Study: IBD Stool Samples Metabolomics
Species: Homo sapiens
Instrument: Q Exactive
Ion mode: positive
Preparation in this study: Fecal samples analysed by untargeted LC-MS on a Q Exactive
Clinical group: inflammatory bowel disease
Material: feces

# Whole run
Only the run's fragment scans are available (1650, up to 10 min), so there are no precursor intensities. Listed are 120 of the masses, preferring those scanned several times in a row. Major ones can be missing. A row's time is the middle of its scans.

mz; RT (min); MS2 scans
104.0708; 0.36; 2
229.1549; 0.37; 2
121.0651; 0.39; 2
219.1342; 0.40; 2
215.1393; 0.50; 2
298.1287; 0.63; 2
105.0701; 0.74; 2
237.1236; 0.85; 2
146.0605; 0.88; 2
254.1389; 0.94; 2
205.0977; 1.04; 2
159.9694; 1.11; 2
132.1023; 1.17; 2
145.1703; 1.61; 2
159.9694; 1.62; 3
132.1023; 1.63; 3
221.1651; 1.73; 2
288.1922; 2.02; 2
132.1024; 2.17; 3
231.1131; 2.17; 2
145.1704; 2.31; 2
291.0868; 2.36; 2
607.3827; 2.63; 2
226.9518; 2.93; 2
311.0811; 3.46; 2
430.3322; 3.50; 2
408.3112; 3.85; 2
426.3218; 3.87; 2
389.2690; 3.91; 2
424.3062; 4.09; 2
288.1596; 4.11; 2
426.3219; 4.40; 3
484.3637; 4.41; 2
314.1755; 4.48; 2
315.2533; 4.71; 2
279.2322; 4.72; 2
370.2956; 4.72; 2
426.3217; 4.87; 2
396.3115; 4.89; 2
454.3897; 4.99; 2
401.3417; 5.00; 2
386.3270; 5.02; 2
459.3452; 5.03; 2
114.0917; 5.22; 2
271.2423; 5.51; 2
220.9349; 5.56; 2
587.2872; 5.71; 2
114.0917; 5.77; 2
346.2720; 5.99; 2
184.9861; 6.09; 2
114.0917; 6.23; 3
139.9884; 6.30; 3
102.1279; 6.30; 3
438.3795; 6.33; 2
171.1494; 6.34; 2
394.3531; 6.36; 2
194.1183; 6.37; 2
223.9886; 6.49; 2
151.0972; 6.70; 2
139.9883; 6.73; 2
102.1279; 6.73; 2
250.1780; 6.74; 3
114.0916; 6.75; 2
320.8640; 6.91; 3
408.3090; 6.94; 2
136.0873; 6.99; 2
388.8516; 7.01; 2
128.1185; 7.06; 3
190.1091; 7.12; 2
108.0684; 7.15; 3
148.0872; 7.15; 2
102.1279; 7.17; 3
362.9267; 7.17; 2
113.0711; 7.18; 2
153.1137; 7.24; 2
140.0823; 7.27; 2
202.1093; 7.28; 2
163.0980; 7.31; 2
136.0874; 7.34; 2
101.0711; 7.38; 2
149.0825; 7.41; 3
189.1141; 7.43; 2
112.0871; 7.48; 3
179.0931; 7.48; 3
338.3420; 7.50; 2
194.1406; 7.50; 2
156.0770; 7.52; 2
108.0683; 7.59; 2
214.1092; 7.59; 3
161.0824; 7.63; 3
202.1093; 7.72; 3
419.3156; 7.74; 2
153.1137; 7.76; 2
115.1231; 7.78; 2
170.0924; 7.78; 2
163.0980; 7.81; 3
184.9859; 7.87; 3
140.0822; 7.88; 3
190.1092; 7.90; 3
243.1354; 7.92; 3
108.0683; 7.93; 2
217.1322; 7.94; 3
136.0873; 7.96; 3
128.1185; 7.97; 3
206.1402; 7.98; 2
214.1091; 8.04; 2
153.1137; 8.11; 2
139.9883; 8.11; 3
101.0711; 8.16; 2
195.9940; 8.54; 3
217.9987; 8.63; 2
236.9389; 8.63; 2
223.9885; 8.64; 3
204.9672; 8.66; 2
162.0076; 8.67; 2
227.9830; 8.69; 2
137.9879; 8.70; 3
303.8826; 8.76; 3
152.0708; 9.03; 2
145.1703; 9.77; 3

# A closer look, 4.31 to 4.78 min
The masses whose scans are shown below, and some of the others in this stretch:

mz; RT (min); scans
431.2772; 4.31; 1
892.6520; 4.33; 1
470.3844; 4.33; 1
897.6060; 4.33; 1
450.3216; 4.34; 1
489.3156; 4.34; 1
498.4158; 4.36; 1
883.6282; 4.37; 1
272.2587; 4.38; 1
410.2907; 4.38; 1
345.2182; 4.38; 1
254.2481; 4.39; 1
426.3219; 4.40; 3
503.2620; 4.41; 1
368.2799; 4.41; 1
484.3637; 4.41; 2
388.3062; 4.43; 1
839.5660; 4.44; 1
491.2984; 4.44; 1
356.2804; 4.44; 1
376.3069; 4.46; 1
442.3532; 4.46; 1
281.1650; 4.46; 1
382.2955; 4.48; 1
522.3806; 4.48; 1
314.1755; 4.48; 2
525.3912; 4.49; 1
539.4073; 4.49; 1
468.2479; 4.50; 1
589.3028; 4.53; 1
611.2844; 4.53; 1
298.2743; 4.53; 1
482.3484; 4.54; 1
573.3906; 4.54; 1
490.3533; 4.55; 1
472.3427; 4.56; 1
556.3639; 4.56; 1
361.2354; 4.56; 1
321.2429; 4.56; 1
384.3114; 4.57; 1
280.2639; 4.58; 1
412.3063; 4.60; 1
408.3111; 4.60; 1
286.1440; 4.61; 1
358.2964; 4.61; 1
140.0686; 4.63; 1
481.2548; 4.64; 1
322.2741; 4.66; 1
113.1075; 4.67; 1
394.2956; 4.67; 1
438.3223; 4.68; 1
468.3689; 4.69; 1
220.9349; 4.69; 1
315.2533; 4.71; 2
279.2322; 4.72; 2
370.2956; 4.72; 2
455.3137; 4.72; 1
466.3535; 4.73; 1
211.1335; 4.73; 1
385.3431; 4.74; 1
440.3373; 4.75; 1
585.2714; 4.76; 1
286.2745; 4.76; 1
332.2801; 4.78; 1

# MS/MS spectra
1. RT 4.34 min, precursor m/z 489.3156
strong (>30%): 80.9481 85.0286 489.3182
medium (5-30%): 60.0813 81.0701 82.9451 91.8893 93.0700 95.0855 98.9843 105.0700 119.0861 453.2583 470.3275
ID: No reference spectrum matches. No formula scored well. Low-mass fragments fit 119.0861 C9H11+, 105.0700 C8H9+, 95.0855 C7H11+, 93.0700 C7H9+, 85.0286 C4H5O2+, 81.0701 C6H9+, 60.0813 C3H10N+.

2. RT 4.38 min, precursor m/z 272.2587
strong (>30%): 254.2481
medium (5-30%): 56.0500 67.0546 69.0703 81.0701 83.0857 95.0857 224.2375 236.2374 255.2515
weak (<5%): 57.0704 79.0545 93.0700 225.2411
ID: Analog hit: SPB 17:1;O2 | [M+H]+ | delta -14.0157 | -CH2. Ion C16H34NO2+, neutral C16H33NO2. Reads as one CH2 fewer (demethylated form or lower homolog). The formula is firmer than the structure.
Peaks: m/z 56.0500 C3H6N+; m/z 57.0704 C4H9+; m/z 67.0546 C5H7+; m/z 69.0703 C5H9+; m/z 79.0545 C6H7+; m/z 81.0701 C6H9+; m/z 83.0857 C6H11+ (loss of C10H23NO2); m/z 93.0700 C7H9+; m/z 95.0857 C7H11+; m/z 224.2375 C15H30N+ (loss of CH4O2); m/z 236.2374 C16H30N+ (loss of 2 H2O); m/z 254.2481 C16H32NO+ (loss of H2O)

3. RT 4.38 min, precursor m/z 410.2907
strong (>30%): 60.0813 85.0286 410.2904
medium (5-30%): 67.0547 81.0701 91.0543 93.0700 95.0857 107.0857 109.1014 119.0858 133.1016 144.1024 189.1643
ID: Fragments are those of a acylcarnitine. Mass fits CAR 16:3;O, C23H39NO5, as [M+H]+.
Peaks: m/z 60.0813 C3H10N+; m/z 67.0547 C5H7+; m/z 81.0701 C6H9+; m/z 85.0286 C4H5O2+; m/z 91.0543 C7H7+; m/z 93.0700 C7H9+; m/z 95.0857 C7H11+; m/z 107.0857 C8H11+; m/z 109.1014 C8H13+; m/z 119.0858 C9H11+; m/z 133.1016 C10H13+; m/z 144.1024 C7H14NO2+; m/z 189.1643 C14H21+; m/z 410.2904 C23H40NO5+ precursor

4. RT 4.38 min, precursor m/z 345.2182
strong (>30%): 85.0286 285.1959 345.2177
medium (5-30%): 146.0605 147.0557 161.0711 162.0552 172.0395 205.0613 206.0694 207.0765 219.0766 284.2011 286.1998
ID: Likely formula C20H28N2O3 ([M+H]+, ion C20H29N2O3+). Estimated probability 0.84.
Peaks: m/z 85.0286 C4H5O2+; m/z 146.0605 C9H8NO+ (loss of C11H21NO2); m/z 147.0557 C8H7N2O+ (loss of C12H22O2); m/z 161.0711 C9H9N2O+ (loss of C11H20O2); m/z 162.0552 C9H8NO2+ (loss of C11H21NO); m/z 172.0395 C10H6NO2+ (loss of C10H23NO); m/z 205.0613 C10H9N2O3+ (loss of C10H20); m/z 206.0694 C10H10N2O3+•; m/z 207.0765 C10H11N2O3+ (loss of C10H18); m/z 219.0766 C11H11N2O3+ (loss of C9H18); m/z 284.2011 C19H26NO+ (loss of CH3NO2); m/z 285.1959 C18H25N2O+ (loss of C2H4O2); m/z 345.2177 C20H29N2O3+ precursor

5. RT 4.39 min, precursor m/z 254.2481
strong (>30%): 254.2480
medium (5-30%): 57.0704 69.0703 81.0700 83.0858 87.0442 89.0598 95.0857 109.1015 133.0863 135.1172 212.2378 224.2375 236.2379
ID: Elutes with scan 2, and together they fit one molecule, C16H33NO2, as [M+H]+ there and [M+H-H2O]+ here. The ion is then C16H32NO+.
Peaks: m/z 57.0704 C4H9+ (loss of C12H23NO); m/z 69.0703 C5H9+ (loss of C11H23NO); m/z 81.0700 C6H9+ (loss of C10H23NO); m/z 83.0858 C6H11+ (loss of C10H21NO); m/z 95.0857 C7H11+ (loss of C9H21NO); m/z 109.1015 C8H13+ (loss of C8H19NO); m/z 135.1172 C10H15+; m/z 212.2378 C14H30N+ (loss of C2H2O); m/z 224.2375 C15H30N+ (loss of CH2O); m/z 236.2379 C16H30N+ (loss of H2O); m/z 254.2480 C16H32NO+ precursor

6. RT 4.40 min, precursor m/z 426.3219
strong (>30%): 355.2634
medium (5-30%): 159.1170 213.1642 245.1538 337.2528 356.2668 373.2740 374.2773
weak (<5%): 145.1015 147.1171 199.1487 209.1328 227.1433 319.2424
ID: Neutral formula C24H40O5 ([M+NH4]+); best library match cholic acid, SMILES CC(CCC(=O)O)C1CCC2C3C(O)CC4CC(O)CCC4(C)C3CC(O)C12C. Belongs to Lipids and lipid-like molecules > Steroids and steroid derivatives.
Peaks: m/z 145.1015 C11H13+; m/z 147.1171 C11H15+; m/z 159.1170 C12H15+; m/z 199.1487 C15H19+; m/z 209.1328 C16H17+; m/z 213.1642 C16H21+; m/z 227.1433 C16H19O+; m/z 337.2528 C24H33O+; m/z 355.2634 C24H35O2+; m/z 373.2740 C24H37O3+ (loss of 2 H2O + NH3)

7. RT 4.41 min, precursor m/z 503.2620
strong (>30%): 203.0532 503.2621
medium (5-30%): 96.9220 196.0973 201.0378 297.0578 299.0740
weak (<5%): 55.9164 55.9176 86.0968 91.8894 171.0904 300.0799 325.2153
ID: Ion formula C26H40NaO8+; adduct and structure open. Estimated probability 0.96.
Peaks: m/z 201.0378 C6H10NaO6+; m/z 203.0532 C6H12NaO6+; m/z 297.0578 C11H14NaO8+; m/z 299.0740 C11H16NaO8+; m/z 325.2153 C20H30NaO2+ (loss of C6H10O6); m/z 503.2621 C26H40NaO8+ precursor

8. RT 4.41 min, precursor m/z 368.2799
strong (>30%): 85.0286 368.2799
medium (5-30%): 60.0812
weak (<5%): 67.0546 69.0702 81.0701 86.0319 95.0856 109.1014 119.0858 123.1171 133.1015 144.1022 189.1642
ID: Level 3: CAR 14:2 | C21H37NO4 | [M+H]+. The chain is known only by its carbons and double bonds.
Peaks: m/z 60.0812 C3H10N+; m/z 81.0701 C6H9+; m/z 85.0286 C4H5O2+; m/z 189.1642 C14H21+ (loss of C7H17NO4); m/z 368.2799 C21H38NO4+ precursor

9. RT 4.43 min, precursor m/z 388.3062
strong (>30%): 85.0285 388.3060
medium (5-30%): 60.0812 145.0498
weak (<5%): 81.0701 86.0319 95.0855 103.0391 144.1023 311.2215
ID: Fragments are those of a acylcarnitine. Mass fits CAR 14:0;O, C21H41NO5, as [M+H]+.
Peaks: m/z 60.0812 C3H10N+; m/z 85.0285 C4H5O2+; m/z 144.1023 C7H14NO2+; m/z 145.0498 C6H9O4+; m/z 388.3060 C21H42NO5+ precursor

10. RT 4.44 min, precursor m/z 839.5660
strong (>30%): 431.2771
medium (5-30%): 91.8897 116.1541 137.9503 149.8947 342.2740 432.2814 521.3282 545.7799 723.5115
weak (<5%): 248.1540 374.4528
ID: Appears at about the same time as scan 6, and together they fit one molecule, C24H40O5, as [M+NH4]+ there and [2M+Na]+ here. The ion is then C48H80NaO10+.
Peaks: m/z 431.2771 C24H40NaO5+

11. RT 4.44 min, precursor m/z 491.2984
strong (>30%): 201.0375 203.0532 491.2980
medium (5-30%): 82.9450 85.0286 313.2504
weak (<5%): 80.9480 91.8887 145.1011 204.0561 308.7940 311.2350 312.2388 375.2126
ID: Likely formula C26H44O7 ([M+Na]+, ion C26H44NaO7+). Estimated probability 0.94. Class: Prenol lipids.
Peaks: m/z 85.0286 C4H5O2+; m/z 145.1011 C11H13+; m/z 201.0375 C6H10NaO6+; m/z 203.0532 C6H12NaO6+; m/z 311.2350 C20H32NaO+ (loss of C6H12O6); m/z 313.2504 C20H34NaO+ (loss of C6H10O6); m/z 491.2980 C26H44NaO7+ precursor

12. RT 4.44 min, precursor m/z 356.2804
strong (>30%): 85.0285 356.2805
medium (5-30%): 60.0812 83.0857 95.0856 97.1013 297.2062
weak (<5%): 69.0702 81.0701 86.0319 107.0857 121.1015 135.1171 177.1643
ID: acylcarnitine; CAR 13:1; C20H37NO4; [M+H]+. Double-bond position and branching are not determined.
Peaks: m/z 60.0812 C3H10N+; m/z 69.0702 C5H9+; m/z 81.0701 C6H9+; m/z 83.0857 C6H11+; m/z 85.0285 C4H5O2+; m/z 95.0856 C7H11+; m/z 97.1013 C7H13+; m/z 135.1171 C10H15+; m/z 177.1643 C13H21+ (loss of C7H17NO4); m/z 297.2062 C17H29O4+ (loss of C3H9N); m/z 356.2805 C20H38NO4+ precursor

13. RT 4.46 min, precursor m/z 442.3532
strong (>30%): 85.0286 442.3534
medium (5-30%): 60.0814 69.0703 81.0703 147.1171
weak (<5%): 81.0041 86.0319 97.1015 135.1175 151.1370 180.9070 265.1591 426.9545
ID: Level 3: CAR 18:1;O | C25H47NO5 | [M+H]+. Only the carbons, unsaturation and extra oxygens of the chain are known.
Peaks: m/z 60.0814 C3H10N+; m/z 69.0703 C5H9+; m/z 81.0703 C6H9+; m/z 85.0286 C4H5O2+; m/z 97.1015 C7H13+; m/z 135.1175 C10H15+; m/z 147.1171 C11H15+; m/z 442.3534 C25H48NO5+ precursor

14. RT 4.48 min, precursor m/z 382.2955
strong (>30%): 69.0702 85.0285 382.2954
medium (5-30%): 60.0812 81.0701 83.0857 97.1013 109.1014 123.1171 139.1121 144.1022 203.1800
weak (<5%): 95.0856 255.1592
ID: acylcarnitine; CAR 15:2; C22H39NO4; [M+H]+. The chain is known only by its carbons and double bonds.
Peaks: m/z 60.0812 C3H10N+; m/z 69.0702 C5H9+; m/z 81.0701 C6H9+; m/z 83.0857 C6H11+; m/z 85.0285 C4H5O2+; m/z 95.0856 C7H11+; m/z 97.1013 C7H13+; m/z 109.1014 C8H13+; m/z 123.1171 C9H15+; m/z 139.1121 C9H15O+; m/z 144.1022 C7H14NO2+; m/z 203.1800 C15H23+ (loss of C7H17NO4); m/z 255.1592 C14H23O4+ (loss of C8H17N); m/z 382.2954 C22H40NO4+ precursor

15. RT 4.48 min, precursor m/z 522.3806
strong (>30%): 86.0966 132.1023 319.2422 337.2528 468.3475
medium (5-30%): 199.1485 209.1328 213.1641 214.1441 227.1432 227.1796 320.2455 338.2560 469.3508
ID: Leucocholic acid, CC(C)CC(NC(=O)CCC(C)C1CCC2C3C(O)CC4CC(O)CCC4(C)C3CC(O)C12C)C(=O)O or a close isomer (C30H51NO6, [M+H]+). Estimated probability 0.95. Class: Steroids and steroid derivatives.
Peaks: m/z 86.0966 C5H12N+; m/z 132.1023 C6H14NO2+; m/z 199.1485 C15H19+; m/z 209.1328 C16H17+; m/z 213.1641 C16H21+; m/z 214.1441 C11H20NO3+; m/z 227.1432 C16H19O+; m/z 227.1796 C17H23+; m/z 468.3475 C30H46NO3+ (loss of 3 H2O)
Structure candidates for C30H51NO6 [M+H]+, most likely first: Leucocholic acid, CC(C)CC(NC(=O)CCC(C)C1CCC2C3C(O)CC4CC(O)CCC4(C)C3CC(O)C12C)C(=O)O, p=8%; Ile-CA, CCC(C)C(NC(=O)CCC(C)C1CCC2C3C(O)CC4CC(O)CCC4(C)C3CC(O)C12C)C(=O)O, p=6%; CC(CCC(=O)NCCCCCC(=O)O)C1CCC2C3C(O)CC4CC(O)CCC4(C)C3CC(O)C12C, p=6%; CCC(C)C(NC(=O)CCC(C)C1CCC2C3CC(O)C4CC(O)CCC4(C)C3CC(O)C12C)C(=O)O, p=3%; COC(=O)C(NC(=O)CCC(C)C1CCC2C3C(O)CC4CC(O)CCC4(C)C3CC(O)C12C)C(C)C, p=3%; not listed, p=74%

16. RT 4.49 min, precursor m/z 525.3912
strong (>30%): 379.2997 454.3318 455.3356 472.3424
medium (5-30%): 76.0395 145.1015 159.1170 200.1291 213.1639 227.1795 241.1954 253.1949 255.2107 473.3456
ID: Likely formula C29H49NO6 ([M+NH4]+, ion C29H53N2O6+). Estimated probability 0.90. Class: Steroids and steroid derivatives.
Peaks: m/z 76.0395 C2H6NO2+; m/z 145.1015 C11H13+; m/z 159.1170 C12H15+; m/z 200.1291 C10H18NO3+; m/z 213.1639 C16H21+; m/z 227.1795 C17H23+; m/z 241.1954 C18H25+; m/z 253.1949 C19H25+; m/z 255.2107 C19H27+; m/z 379.2997 C27H39O+; m/z 454.3318 C29H44NO3+; m/z 472.3424 C29H46NO4+ (loss of 2 H2O + NH3)
Structure candidates for C29H49NO6 [M+NH4]+, most likely first: CC(CCCC(C)C1CCC2C3C(O)CC4CC(O)CCC4(C)C3CC(O)C12C)C(=O)NCC(=O)O (in silico), p=13%; not listed, p=87%

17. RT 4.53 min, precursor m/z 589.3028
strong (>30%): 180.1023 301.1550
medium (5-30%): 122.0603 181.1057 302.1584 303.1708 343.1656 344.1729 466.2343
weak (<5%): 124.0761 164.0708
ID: Likely formula C33H40N4O6 ([M+H]+, ion C33H41N4O6+). Estimated probability 0.99. Class: Tetrapyrroles and derivatives.
Peaks: m/z 122.0603 C7H8NO+; m/z 164.0708 C9H10NO2+; m/z 180.1023 C10H14NO2+; m/z 301.1550 C17H21N2O3+; m/z 303.1708 C17H23N2O3+; m/z 343.1656 C19H23N2O4+; m/z 466.2343 C26H32N3O5+ (loss of C7H9NO)
Structure candidates for C33H40N4O6 [M+H]+, most likely first: C=CC1=C(C)C(Cc2[nH]c(Cc3[nH]c(CC4NC(=O)C(C)=C4C=C)c(C)c3CCC(=O)O)c(CCC(=O)O)c2C)NC1=O, p=40%; C=CC1=C(C)C(Cc2[nH]c(Cc3[nH]c(CC4NC(=O)C(C=C)=C4C)c(C)c3CCC(=O)O)c(CCC(=O)O)c2C)NC1=O (in silico), p=3%; not listed, p=57%

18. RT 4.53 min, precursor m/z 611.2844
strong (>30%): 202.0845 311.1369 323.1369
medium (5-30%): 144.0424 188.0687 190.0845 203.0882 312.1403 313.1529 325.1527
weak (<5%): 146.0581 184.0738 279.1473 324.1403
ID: Elutes with scan 17, and the two masses fit one molecule, C33H40N4O6, as [M+H]+ there and [M+Na]+ here. So this ion is probably C33H40N4NaO6+.
Peaks: m/z 144.0424 C7H7NNaO+; m/z 146.0581 C7H9NNaO+; m/z 188.0687 C9H11NNaO2+; m/z 190.0845 C9H13NNaO2+; m/z 202.0845 C10H13NNaO2+; m/z 311.1369 C16H20N2NaO3+; m/z 313.1529 C16H22N2NaO3+; m/z 323.1369 C17H20N2NaO3+; m/z 325.1527 C17H22N2NaO3+
Structure candidates for C33H40N4O6 [M+Na]+, most likely first: C=CC1=C(C)C(Cc2[nH]c(Cc3[nH]c(CC4NC(=O)C(C)=C4C=C)c(C)c3CCC(=O)O)c(CCC(=O)O)c2C)NC1=O, p=30%; C=CC1=C(C)C(Cc2[nH]c(Cc3[nH]c(CC4NC(=O)C(C=C)=C4C)c(C)c3CCC(=O)O)c(CCC(=O)O)c2C)NC1=O (in silico), p=7%; not listed, p=63%

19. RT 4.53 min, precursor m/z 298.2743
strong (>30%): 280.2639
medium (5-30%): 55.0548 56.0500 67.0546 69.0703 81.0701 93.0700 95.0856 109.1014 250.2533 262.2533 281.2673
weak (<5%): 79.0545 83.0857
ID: Tentatively the lipid SPB 18:2;O2 (C18H35NO2, [M+H]+). Estimated probability 0.60.
Peaks: m/z 55.0548 C4H7+; m/z 56.0500 C3H6N+; m/z 67.0546 C5H7+; m/z 69.0703 C5H9+; m/z 81.0701 C6H9+; m/z 83.0857 C6H11+; m/z 93.0700 C7H9+; m/z 95.0856 C7H11+; m/z 109.1014 C8H13+ (loss of C10H23NO2); m/z 250.2533 C17H32N+ (loss of CH4O2); m/z 262.2533 C18H32N+ (loss of 2 H2O); m/z 280.2639 C18H34NO+ (loss of H2O)

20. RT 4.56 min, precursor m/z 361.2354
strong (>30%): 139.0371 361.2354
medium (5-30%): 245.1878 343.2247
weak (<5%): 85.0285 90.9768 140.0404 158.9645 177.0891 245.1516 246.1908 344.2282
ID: Likely formula C20H34O4 ([M+Na]+, ion C20H34NaO4+). Estimated probability 0.96.
Peaks: m/z 139.0371 C5H8NaO3+; m/z 245.1516 C14H22NaO2+ (loss of C6H12O2); m/z 245.1878 C15H26NaO+ (loss of C5H8O3); m/z 343.2247 C20H32NaO3+ (loss of H2O); m/z 361.2354 C20H34NaO4+ precursor

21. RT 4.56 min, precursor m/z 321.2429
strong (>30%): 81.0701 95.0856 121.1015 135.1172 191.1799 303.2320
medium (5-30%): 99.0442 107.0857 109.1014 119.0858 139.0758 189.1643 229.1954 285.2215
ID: Level 3: related to the [M+H]+ ion of Sclareolide, CC1(C)CCCC2(C)C1CCC1(C)OC(=O)CC12, with +C4H6O (+70.0419 Da). Formula C20H32O3, [M+H]+. Treat the relationship as a lead only.
Peaks: m/z 81.0701 C6H9+; m/z 95.0856 C7H11+; m/z 107.0857 C8H11+; m/z 109.1014 C8H13+; m/z 119.0858 C9H11+; m/z 121.1015 C9H13+; m/z 135.1172 C10H15+ (loss of C10H18O3); m/z 139.0758 C8H11O2+ (loss of C12H22O); m/z 189.1643 C14H21+ (loss of C6H12O3); m/z 191.1799 C14H23+ (loss of C6H10O3); m/z 285.2215 C20H29O+ (loss of 2 H2O); m/z 303.2320 C20H31O2+ (loss of H2O)

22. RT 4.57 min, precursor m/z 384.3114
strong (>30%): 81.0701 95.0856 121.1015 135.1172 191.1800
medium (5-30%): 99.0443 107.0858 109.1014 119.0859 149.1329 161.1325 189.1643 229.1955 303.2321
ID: Best ion formula, uncertain: C22H42NO4+. Estimated probability 0.90. Class: Prenol lipids.
Peaks: m/z 81.0701 C6H9+; m/z 95.0856 C7H11+; m/z 99.0443 C5H7O2+; m/z 107.0858 C8H11+; m/z 109.1014 C8H13+; m/z 119.0859 C9H11+; m/z 121.1015 C9H13+; m/z 135.1172 C10H15+; m/z 149.1329 C11H17+; m/z 161.1325 C12H17+; m/z 189.1643 C14H21+; m/z 191.1800 C14H23+ (loss of C8H19NO4); m/z 303.2321 C20H31O2+

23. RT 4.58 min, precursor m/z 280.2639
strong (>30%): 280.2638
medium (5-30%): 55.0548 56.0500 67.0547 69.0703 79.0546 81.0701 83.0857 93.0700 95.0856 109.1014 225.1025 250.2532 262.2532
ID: Elutes with scan 19, and together they fit one molecule, C18H35NO2, as [M+H]+ there and [M+H-H2O]+ here. The ion is then C18H34NO+.
Peaks: m/z 55.0548 C4H7+; m/z 56.0500 C3H6N+; m/z 67.0547 C5H7+; m/z 69.0703 C5H9+; m/z 79.0546 C6H7+; m/z 81.0701 C6H9+ (loss of C12H25NO); m/z 83.0857 C6H11+ (loss of C12H23NO); m/z 93.0700 C7H9+ (loss of C11H25NO); m/z 95.0856 C7H11+ (loss of C11H23NO); m/z 109.1014 C8H13+ (loss of C10H21NO); m/z 250.2532 C17H32N+ (loss of CH2O); m/z 262.2532 C18H32N+ (loss of H2O); m/z 280.2638 C18H34NO+ precursor

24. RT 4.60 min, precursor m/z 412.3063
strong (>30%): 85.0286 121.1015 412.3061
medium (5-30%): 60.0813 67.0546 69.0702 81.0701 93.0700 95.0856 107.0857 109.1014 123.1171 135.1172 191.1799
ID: Level 3: CAR 16:2;O | C23H41NO5 | [M+H]+. Only the carbons, unsaturation and extra oxygens of the chain are known.
Peaks: m/z 60.0813 C3H10N+; m/z 67.0546 C5H7+; m/z 69.0702 C5H9+; m/z 81.0701 C6H9+; m/z 85.0286 C4H5O2+; m/z 93.0700 C7H9+; m/z 95.0856 C7H11+; m/z 107.0857 C8H11+; m/z 109.1014 C8H13+; m/z 121.1015 C9H13+; m/z 123.1171 C9H15+; m/z 135.1172 C10H15+; m/z 191.1799 C14H23+; m/z 412.3061 C23H42NO5+ precursor

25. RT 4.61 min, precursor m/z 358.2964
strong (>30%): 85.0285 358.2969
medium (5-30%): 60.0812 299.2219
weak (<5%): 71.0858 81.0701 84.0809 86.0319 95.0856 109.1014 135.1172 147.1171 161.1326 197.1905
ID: Fragments are those of a acylcarnitine. Mass fits CAR 13:0, C20H39NO4, as [M+H]+.
Peaks: m/z 60.0812 C3H10N+; m/z 81.0701 C6H9+; m/z 85.0285 C4H5O2+; m/z 95.0856 C7H11+; m/z 135.1172 C10H15+; m/z 161.1326 C12H17+; m/z 299.2219 C17H31O4+ (loss of C3H9N); m/z 358.2969 C20H40NO4+ precursor

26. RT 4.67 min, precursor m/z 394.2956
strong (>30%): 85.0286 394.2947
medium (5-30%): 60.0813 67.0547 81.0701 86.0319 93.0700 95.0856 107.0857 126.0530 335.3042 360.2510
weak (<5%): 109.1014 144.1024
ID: Ion formula C23H40NO4+; adduct and structure open. Estimated probability 1.00. Class: Fatty Acyls.
Peaks: m/z 60.0813 C3H10N+; m/z 67.0547 C5H7+; m/z 81.0701 C6H9+; m/z 85.0286 C4H5O2+; m/z 93.0700 C7H9+; m/z 95.0856 C7H11+; m/z 107.0857 C8H11+; m/z 109.1014 C8H13+; m/z 144.1024 C7H14NO2+; m/z 394.2947 C23H40NO4+ precursor

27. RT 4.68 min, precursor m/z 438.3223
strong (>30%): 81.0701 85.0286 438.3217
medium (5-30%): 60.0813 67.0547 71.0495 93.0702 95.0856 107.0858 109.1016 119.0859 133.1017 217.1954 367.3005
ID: Fragments are those of a acylcarnitine. Mass fits CAR 18:3;O, C25H43NO5, as [M+H]+.
Peaks: m/z 60.0813 C3H10N+; m/z 67.0547 C5H7+; m/z 71.0495 C4H7O+; m/z 81.0701 C6H9+; m/z 85.0286 C4H5O2+; m/z 93.0702 C7H9+; m/z 95.0856 C7H11+; m/z 107.0858 C8H11+; m/z 109.1016 C8H13+; m/z 119.0859 C9H11+; m/z 133.1017 C10H13+; m/z 217.1954 C16H25+; m/z 438.3217 C25H44NO5+ precursor

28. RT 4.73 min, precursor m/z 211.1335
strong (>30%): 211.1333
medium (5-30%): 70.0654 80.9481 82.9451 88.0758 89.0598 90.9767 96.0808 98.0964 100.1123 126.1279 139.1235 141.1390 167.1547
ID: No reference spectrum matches. No formula scored well. Low-mass fragments fit 141.1390 C8H17N2+, 139.1235 C8H15N2+, 100.1123 C6H14N+, 89.0598 C4H9O2+, 88.0758 C4H10NO+.

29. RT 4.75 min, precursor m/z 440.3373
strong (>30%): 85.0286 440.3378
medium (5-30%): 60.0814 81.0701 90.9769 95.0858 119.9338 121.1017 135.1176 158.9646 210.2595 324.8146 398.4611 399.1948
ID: CAR 18:2;O, C25H45NO5, [M+H]+; acylcarnitine by its class-specific fragments. The places of the oxygens and of any double bond are not determined.
Peaks: m/z 60.0814 C3H10N+; m/z 81.0701 C6H9+; m/z 85.0286 C4H5O2+; m/z 95.0858 C7H11+; m/z 121.1017 C9H13+; m/z 135.1176 C10H15+; m/z 440.3378 C25H46NO5+ precursor

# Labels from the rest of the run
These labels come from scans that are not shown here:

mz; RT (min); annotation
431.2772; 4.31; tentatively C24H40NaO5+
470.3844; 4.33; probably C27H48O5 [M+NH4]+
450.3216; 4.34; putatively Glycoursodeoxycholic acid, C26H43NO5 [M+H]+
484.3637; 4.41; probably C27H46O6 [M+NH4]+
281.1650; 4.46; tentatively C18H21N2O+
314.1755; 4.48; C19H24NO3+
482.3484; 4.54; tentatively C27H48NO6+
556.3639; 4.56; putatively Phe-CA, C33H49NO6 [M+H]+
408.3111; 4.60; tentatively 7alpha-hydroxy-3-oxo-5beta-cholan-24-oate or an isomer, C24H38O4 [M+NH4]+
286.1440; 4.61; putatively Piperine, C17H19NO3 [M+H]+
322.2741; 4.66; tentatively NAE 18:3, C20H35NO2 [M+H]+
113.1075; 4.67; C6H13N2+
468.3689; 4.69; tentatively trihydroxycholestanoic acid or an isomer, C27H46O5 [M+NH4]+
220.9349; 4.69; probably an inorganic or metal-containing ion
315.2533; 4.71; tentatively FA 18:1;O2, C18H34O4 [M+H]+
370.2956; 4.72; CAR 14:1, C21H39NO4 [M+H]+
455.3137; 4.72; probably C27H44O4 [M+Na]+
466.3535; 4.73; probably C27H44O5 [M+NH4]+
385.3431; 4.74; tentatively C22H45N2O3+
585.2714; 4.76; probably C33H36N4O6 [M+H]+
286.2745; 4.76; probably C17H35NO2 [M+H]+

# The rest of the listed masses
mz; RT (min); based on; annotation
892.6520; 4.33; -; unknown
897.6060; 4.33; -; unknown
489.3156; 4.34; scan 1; unknown
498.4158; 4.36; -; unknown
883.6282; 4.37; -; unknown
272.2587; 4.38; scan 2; probably C16H33NO2 [M+H]+
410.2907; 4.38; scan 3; CAR 16:3;O, C23H39NO5 [M+H]+
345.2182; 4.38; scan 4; probably C20H28N2O3 [M+H]+
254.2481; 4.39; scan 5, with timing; probably [M+H-H2O]+ of the molecule that gives 272.2587 (C16H33NO2)
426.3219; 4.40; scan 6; putatively cholic acid, C24H40O5 [M+NH4]+
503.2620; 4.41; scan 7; C26H40NaO8+
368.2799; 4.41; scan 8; CAR 14:2, C21H37NO4 [M+H]+
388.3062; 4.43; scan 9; CAR 14:0;O, C21H41NO5 [M+H]+
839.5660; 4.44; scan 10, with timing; probably [2M+Na]+ of the molecule that gives 426.3219 (putatively cholic acid)
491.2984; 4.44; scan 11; probably C26H44O7 [M+Na]+
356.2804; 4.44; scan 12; CAR 13:1, C20H37NO4 [M+H]+
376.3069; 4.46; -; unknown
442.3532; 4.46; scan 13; CAR 18:1;O, C25H47NO5 [M+H]+
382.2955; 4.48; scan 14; CAR 15:2, C22H39NO4 [M+H]+
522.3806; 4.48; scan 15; Leucocholic acid or an isomer, C30H51NO6 [M+H]+
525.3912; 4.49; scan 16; probably C29H49NO6 [M+NH4]+
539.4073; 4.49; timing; probably [M+NH4]+ of the molecule that gives 522.3806 (Leucocholic acid or an isomer)
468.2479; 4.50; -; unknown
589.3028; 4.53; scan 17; probably C33H40N4O6 [M+H]+
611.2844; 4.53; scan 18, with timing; probably [M+Na]+ of the molecule that gives 589.3028 (C33H40N4O6)
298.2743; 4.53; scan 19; tentatively SPB 18:2;O2, C18H35NO2 [M+H]+
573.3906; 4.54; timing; probably [M+NH4]+ of the molecule that gives 556.3639 (putatively Phe-CA)
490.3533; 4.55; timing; probably [M+H-H2O]+ of the molecule that gives 525.3912 (C29H49NO6)
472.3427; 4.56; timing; probably [M+H-2H2O]+ of the molecule that gives 525.3912 (C29H49NO6)
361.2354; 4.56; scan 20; probably C20H34O4 [M+Na]+
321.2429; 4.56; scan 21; probably C20H32O3 [M+H]+
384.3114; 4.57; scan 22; tentatively C22H42NO4+
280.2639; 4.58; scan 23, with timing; probably [M+H-H2O]+ of the molecule that gives 298.2743 (tentatively SPB 18:2;O2)
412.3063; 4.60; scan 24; CAR 16:2;O, C23H41NO5 [M+H]+
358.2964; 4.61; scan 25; CAR 13:0, C20H39NO4 [M+H]+
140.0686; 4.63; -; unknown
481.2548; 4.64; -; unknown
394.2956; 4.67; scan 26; C23H40NO4+
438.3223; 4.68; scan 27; CAR 18:3;O, C25H43NO5 [M+H]+
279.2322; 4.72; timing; probably [M+H-2H2O]+ of the molecule that gives 315.2533 (tentatively FA 18:1;O2)
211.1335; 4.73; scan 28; unknown
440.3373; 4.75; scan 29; CAR 18:2;O, C25H45NO5 [M+H]+
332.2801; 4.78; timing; probably [M+NH4]+ of the molecule that gives 315.2533 (tentatively FA 18:1;O2)

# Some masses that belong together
- At 4.38 min, 2 masses probably come from one molecule, C16H33NO2: 272.2587 [M+H]+ and 254.2481 [M+H-H2O]+.
- At 4.40 min, 2 masses probably come from one molecule, putatively cholic acid (C24H40O5): 426.3219 [M+NH4]+ and 839.5660 [2M+Na]+.
- At 4.48 min, 2 masses probably come from one molecule, Leucocholic acid or an isomer (C30H51NO6): 522.3806 [M+H]+ and 539.4073 [M+NH4]+.
- At 4.49 min, 3 masses probably come from one molecule, C29H49NO6: 525.3912 [M+NH4]+, 490.3533 [M+H-H2O]+ and 472.3427 [M+H-2H2O]+.
- At 4.53 min, 2 masses probably come from one molecule, C33H40N4O6: 589.3028 [M+H]+ and 611.2844 [M+Na]+.
- At 4.53 min, 2 masses probably come from one molecule, tentatively SPB 18:2;O2 (C18H35NO2): 298.2743 [M+H]+ and 280.2639 [M+H-H2O]+.
- At 4.56 min, 2 masses probably come from one molecule, putatively Phe-CA (C33H49NO6): 556.3639 [M+H]+ and 573.3906 [M+NH4]+.
- At 4.71 min, 3 masses probably come from one molecule, tentatively FA 18:1;O2 (C18H34O4): 315.2533 [M+H]+, 332.2801 [M+NH4]+ and 279.2322 [M+H-2H2O]+.